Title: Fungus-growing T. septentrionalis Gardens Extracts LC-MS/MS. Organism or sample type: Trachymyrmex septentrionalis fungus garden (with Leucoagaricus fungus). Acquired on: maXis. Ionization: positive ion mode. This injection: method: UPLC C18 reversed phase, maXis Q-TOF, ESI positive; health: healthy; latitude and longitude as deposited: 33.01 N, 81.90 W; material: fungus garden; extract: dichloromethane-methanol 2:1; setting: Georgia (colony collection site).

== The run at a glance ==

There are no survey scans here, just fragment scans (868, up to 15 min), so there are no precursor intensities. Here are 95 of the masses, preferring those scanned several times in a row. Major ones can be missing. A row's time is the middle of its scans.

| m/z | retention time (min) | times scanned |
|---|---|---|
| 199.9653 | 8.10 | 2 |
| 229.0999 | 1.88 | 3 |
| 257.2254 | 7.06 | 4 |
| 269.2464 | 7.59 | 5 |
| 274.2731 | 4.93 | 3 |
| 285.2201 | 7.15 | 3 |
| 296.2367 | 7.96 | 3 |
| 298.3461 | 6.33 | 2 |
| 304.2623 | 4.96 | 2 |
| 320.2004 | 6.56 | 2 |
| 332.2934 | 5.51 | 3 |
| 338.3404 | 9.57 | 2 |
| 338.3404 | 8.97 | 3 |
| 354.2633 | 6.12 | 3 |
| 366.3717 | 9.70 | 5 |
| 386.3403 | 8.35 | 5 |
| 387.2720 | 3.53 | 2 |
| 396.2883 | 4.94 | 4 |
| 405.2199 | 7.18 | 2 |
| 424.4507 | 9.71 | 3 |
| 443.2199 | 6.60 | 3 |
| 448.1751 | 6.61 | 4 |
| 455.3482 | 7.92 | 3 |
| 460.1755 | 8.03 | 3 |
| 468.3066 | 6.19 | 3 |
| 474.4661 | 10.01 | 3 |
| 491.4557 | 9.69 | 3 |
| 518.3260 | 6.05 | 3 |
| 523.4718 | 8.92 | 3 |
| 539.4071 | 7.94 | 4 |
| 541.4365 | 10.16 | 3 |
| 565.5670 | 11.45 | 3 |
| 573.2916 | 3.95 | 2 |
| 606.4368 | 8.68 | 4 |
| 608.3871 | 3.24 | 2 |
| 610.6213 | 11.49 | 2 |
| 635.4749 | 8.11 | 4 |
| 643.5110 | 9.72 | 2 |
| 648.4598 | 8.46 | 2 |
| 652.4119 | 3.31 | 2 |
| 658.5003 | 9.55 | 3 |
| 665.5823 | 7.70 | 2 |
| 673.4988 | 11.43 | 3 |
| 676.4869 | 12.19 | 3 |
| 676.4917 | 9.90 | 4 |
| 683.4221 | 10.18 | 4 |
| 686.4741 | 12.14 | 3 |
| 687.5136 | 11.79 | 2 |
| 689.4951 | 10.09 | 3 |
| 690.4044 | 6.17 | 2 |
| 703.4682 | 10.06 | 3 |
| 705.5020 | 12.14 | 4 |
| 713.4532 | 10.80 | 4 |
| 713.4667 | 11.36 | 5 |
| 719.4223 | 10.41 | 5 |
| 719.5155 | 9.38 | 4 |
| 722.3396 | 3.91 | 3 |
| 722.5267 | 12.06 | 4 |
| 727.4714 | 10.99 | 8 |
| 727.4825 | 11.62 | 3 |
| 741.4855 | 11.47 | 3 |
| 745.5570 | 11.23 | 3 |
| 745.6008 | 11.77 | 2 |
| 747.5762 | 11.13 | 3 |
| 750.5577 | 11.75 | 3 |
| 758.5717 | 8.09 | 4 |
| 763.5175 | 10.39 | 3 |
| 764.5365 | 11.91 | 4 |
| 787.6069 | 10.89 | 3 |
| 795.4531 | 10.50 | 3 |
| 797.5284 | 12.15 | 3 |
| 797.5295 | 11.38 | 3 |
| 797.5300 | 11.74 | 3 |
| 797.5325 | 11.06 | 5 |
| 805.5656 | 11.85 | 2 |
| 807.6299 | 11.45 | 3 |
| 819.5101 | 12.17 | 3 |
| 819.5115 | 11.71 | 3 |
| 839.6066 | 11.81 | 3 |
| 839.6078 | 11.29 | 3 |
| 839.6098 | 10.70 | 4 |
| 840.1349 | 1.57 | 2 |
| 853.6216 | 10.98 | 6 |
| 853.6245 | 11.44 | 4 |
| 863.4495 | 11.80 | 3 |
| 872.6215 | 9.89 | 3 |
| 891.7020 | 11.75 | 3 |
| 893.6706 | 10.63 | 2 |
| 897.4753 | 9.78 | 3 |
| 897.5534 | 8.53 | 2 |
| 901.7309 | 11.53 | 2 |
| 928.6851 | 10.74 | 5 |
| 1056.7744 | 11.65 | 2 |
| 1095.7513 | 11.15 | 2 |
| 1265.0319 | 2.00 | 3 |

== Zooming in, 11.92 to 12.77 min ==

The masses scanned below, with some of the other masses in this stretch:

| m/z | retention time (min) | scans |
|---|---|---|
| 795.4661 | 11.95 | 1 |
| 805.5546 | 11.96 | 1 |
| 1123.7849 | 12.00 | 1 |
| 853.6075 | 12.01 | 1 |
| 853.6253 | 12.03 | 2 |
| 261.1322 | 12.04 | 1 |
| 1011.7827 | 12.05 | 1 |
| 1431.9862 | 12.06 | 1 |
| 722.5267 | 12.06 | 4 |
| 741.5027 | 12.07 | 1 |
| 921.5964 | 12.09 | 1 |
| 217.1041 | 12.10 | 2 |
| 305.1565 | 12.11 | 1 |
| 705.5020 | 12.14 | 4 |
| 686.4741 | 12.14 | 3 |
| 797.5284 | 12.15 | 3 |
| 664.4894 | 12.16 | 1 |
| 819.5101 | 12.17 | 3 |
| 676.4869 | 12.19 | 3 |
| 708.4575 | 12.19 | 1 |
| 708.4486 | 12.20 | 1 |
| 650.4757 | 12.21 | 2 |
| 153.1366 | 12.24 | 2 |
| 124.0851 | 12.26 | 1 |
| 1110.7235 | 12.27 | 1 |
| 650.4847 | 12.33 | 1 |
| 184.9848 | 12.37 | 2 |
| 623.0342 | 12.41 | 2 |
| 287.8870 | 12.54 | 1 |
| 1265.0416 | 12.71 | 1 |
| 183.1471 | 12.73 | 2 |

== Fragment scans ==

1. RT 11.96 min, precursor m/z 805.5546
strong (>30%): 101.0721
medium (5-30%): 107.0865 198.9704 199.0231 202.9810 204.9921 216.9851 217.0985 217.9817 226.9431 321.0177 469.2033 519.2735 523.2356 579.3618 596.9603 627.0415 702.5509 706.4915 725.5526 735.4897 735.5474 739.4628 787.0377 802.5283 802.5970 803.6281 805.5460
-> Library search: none. No formula scored well. Fragments with one fitting formula: 107.0865 C8H11+, 101.0721 C4H9N2O+.

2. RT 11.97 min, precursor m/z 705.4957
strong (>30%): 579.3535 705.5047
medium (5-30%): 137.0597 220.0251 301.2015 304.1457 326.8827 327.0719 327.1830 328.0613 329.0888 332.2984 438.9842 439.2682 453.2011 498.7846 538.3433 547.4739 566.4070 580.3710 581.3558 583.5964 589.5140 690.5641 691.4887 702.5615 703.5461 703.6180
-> Tentative composition C45H70O4P+. This scan alone may not settle the call. Some main peaks are unassigned, so the spectrum may be mixed.

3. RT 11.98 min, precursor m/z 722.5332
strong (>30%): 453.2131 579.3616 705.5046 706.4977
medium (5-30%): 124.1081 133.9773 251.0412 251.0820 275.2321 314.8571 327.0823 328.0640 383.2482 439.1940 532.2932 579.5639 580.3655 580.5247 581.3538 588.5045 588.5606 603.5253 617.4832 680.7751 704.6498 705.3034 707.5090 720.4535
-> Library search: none. Candidate ion formulas, none certain: C38H77NO9P+ 0.33; C40H72N3O8+ 0.10. Losses from the precursor: NH3 to 705.5046.

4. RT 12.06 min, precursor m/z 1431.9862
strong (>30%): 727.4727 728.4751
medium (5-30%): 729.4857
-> Tentative composition C90H138NaO8P2+. Another ion of the same compound would help confirm this. Some main peaks are unassigned, so the spectrum may be mixed.

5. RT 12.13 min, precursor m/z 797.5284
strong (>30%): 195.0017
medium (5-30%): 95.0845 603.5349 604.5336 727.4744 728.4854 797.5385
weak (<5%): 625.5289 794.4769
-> Ion C42H79NaO10P+, likely [M+Na]+ of C42H79O10P; structure open. (p = 0.95). Likely class: Glycerophospholipids.
Peak assignments: m/z 797.5385 precursor; m/z 195.0017 C3H9NaO6P+

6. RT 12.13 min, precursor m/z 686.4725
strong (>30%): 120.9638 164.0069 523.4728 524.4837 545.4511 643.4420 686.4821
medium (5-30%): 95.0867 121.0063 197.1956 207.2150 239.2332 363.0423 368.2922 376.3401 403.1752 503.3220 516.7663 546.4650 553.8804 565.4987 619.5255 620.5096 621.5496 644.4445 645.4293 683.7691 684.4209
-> Probably PE 30:0, C35H70NO8P, as [M+Na]+. (p = 0.75).
Peak assignments: m/z 565.4987 C32H70O5P+ (C3NNaO3 lost); m/z 546.4650 C31H65NO4P+ (C4H5NaO4 lost); m/z 545.4511 C33H62NaO4+ (C2H8NO4P lost); m/z 376.3401 C21H46NO4+; m/z 95.0867 C7H11+

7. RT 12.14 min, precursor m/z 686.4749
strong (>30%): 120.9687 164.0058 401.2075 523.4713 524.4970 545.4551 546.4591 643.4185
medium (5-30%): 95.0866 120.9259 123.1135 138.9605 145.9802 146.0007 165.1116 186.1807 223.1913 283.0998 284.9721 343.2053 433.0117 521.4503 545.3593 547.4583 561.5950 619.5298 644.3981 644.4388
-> Tentative composition C35H70NNaO8P+. (p = 0.74). Likely class: Glycerophospholipids. This scan alone may not settle the call.
Peak assignments: m/z 545.4551 C33H62NaO4+ (C2H8NO4P lost); m/z 401.2075 C18H35NaO6P+; m/z 165.1116 C7H17O4+; m/z 146.0007 C4H5NO3P+; m/z 120.9687 C2H2O4P+; m/z 95.0866 C7H11+

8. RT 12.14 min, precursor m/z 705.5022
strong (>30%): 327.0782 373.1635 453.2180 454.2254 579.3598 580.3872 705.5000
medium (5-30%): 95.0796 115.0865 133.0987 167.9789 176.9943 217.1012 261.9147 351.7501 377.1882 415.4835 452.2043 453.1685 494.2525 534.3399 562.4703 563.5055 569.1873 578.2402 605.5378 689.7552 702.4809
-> Tentative composition C45H70O4P+. This scan alone may not settle the call. (p = 0.66).
Peak assignments: m/z 705.5000 precursor; m/z 579.3598 C36H52O4P+ (C9H18 lost); m/z 454.2254 C27H35O4P+•; m/z 453.2180 C27H34O4P+; m/z 217.1012 C17H13+
Structure candidates for C45H69O4P [M+H]+, most likely first: tris(4-nonylphenyl) phosphate, CCCCCCCCCc1ccc(OP(=O)(Oc2ccc(CCCCCCCCC)cc2)Oc2ccc(CCCCCCCCC)cc2)cc1: 5%; tris(2-nonylphenyl) phosphate, CCCCCCCCCc1ccccc1OP(=O)(Oc1ccccc1CCCCCCCCC)Oc1ccccc1CCCCCCCCC: 5%; other: 90%

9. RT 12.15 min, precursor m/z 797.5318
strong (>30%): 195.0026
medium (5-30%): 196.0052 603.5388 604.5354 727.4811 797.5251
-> Ion C42H79NaO10P+, likely [M+Na]+ of C42H79O10P; structure open. (p = 0.89). Likely class: Glycerophospholipids. This scan alone may not settle the call.
Peak assignments: m/z 797.5251 precursor; m/z 603.5388 C39H71O4+ (C3H8NaO6P lost); m/z 195.0026 C3H9NaO6P+

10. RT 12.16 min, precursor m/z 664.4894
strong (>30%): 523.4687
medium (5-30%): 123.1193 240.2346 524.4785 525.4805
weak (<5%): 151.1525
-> Appears at about the same time as scan 6, and together they fit one molecule, C35H70NO8P, as [M+Na]+ there and [M+H]+ here. Fragments are those of a phosphatidylethanolamine. Mass fits PE 30:0, C35H70NO8P, as [M+H]+. Sum composition; the individual chains are not resolved.
Peak assignments: m/z 523.4687 C33H63O4+ (C2H8NO4P lost)

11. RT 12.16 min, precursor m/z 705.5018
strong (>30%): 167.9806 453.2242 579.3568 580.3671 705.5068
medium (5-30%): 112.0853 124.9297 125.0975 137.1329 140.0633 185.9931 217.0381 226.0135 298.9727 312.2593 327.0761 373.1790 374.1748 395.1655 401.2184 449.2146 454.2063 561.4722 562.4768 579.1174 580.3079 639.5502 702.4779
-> Tentative composition C45H70O4P+. This scan alone may not settle the call.

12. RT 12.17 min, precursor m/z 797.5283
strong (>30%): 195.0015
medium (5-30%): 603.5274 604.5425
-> Tentative composition C42H79NaO10P+.
Peak assignments: m/z 195.0015 C3H9NaO6P+

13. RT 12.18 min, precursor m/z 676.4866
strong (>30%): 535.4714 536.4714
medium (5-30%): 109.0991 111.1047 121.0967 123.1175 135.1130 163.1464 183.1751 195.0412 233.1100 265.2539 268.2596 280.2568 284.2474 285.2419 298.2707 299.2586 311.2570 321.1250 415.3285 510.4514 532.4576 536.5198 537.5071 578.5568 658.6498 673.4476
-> Fragments are those of a phosphatidylethanolamine. Mass fits PE 31:1, C36H70NO8P, as [M+H]+.
Peak assignments: m/z 535.4714 C34H63O4+ (C2H8NO4P lost); m/z 510.4514 C31H60NO4+ (C5H11O4P lost); m/z 321.1250 C17H22O4P+; m/z 311.2570 C19H35O3+; m/z 299.2586 C18H35O3+; m/z 285.2419 C17H33O3+; m/z 265.2539 C18H33O+; m/z 195.0412 C6H12O5P+; m/z 183.1751 C12H23O+; m/z 123.1175 C9H15+

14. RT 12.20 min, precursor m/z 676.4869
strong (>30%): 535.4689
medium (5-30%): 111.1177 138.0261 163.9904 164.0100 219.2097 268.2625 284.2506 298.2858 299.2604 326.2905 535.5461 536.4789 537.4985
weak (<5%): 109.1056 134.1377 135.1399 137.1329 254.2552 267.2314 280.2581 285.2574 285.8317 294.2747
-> Fragments are those of a phosphatidylethanolamine. Mass fits PE 31:1, C36H70NO8P, as [M+H]+.
Peak assignments: m/z 536.4789 C30H67NO4P+ (C6H4O4 lost); m/z 535.4689 C34H63O4+ (C2H8NO4P lost); m/z 285.2574 C21H33+; m/z 268.2625 C17H34NO+; m/z 267.2314 C17H31O2+; m/z 219.2097 C16H27+; m/z 164.0100 C4H7NO4P+; m/z 137.1329 C10H17+; m/z 111.1177 C8H15+

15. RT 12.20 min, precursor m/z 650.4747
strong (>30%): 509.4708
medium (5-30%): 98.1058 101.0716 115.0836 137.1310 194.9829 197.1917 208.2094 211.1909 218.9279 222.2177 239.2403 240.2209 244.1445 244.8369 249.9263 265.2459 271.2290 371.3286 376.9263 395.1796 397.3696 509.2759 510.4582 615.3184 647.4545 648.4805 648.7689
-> Tentative composition C34H69NO8P+. (p = 0.83).
Peak assignments: m/z 397.3696 C25H49O3+; m/z 197.1917 C13H25O+

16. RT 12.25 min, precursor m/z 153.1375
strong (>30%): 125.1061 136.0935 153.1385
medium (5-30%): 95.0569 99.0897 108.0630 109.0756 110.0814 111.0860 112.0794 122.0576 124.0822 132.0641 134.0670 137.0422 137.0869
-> Tentative composition C9H17N2+. This scan alone may not settle the call.

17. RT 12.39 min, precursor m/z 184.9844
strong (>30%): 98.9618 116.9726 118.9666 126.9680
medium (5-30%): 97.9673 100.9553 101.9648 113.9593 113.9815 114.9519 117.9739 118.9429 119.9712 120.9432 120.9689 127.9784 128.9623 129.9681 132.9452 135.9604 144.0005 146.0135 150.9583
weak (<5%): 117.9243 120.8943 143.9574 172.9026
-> Likely inorganic or metal-containing ion. (p = 0.80)

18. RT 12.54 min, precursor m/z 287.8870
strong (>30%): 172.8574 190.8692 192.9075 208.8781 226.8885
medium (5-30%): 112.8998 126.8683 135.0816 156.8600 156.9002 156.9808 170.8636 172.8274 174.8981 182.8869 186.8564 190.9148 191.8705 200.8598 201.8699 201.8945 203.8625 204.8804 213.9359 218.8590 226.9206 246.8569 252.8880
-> Tentative composition C5H4BrN3NaOS2+. Some main peaks are unassigned, so the spectrum may be mixed.

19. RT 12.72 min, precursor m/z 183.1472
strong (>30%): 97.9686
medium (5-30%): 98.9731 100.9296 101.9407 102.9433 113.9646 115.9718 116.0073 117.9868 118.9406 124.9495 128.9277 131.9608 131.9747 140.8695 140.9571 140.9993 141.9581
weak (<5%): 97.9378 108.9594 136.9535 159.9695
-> Likely inorganic or metal-containing ion. This scan alone may not settle the call. (p = 0.74)

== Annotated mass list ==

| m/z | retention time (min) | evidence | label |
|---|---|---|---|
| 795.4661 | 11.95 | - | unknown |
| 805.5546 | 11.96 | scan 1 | unknown |
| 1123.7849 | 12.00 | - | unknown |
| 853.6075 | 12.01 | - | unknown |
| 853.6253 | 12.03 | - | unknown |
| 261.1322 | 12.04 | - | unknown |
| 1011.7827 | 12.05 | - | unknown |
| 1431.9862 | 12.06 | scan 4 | tentatively C90H138NaO8P2+ (the spectrum may be mixed) |
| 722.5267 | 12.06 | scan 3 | unknown |
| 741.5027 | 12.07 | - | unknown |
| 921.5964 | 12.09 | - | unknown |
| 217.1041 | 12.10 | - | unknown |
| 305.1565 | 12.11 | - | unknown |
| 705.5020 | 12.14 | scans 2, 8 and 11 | tentatively C45H70O4P+ (the spectrum may be mixed) |
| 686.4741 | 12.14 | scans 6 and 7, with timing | probably [M+Na]+ of the molecule that gives 664.4894 (PE 30:0) |
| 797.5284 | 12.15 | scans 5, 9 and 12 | probably C42H79O10P [M+Na]+ |
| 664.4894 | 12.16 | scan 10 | PE 30:0, C35H70NO8P [M+H]+ |
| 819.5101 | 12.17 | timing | probably [M+2Na-H]+ of the molecule that gives 797.5284 (C42H79O10P) |
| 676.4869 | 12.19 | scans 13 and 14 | PE 31:1, C36H70NO8P [M+H]+ |
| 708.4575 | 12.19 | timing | probably [M+2Na-H]+ of the molecule that gives 664.4894 (PE 30:0) |
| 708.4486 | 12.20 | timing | probably [M+2Na-H]+ of the molecule that gives 664.4894 (PE 30:0) |
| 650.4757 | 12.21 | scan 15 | tentatively C34H69NO8P+ |
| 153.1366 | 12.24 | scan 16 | tentatively C9H17N2+ |
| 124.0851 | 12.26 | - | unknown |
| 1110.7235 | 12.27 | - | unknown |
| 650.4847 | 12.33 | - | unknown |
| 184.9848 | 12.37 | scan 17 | probably an inorganic or metal-containing ion |
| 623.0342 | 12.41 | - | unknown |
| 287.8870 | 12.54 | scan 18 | tentatively C5H4BrN3NaOS2+ (the spectrum may be mixed) |
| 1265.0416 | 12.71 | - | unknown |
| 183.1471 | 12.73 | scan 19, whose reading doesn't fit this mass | unknown |

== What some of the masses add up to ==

- At 12.15 min, 2 masses probably come from one molecule, C42H79O10P: 797.5284 [M+Na]+ and 819.5101 [M+2Na-H]+.
- At 12.16 min, 4 masses probably come from one molecule, PE 30:0 (C35H70NO8P): 664.4894 [M+H]+, 686.4741 [M+Na]+, 708.4486 [M+2Na-H]+ and 708.4575 [M+2Na-H]+.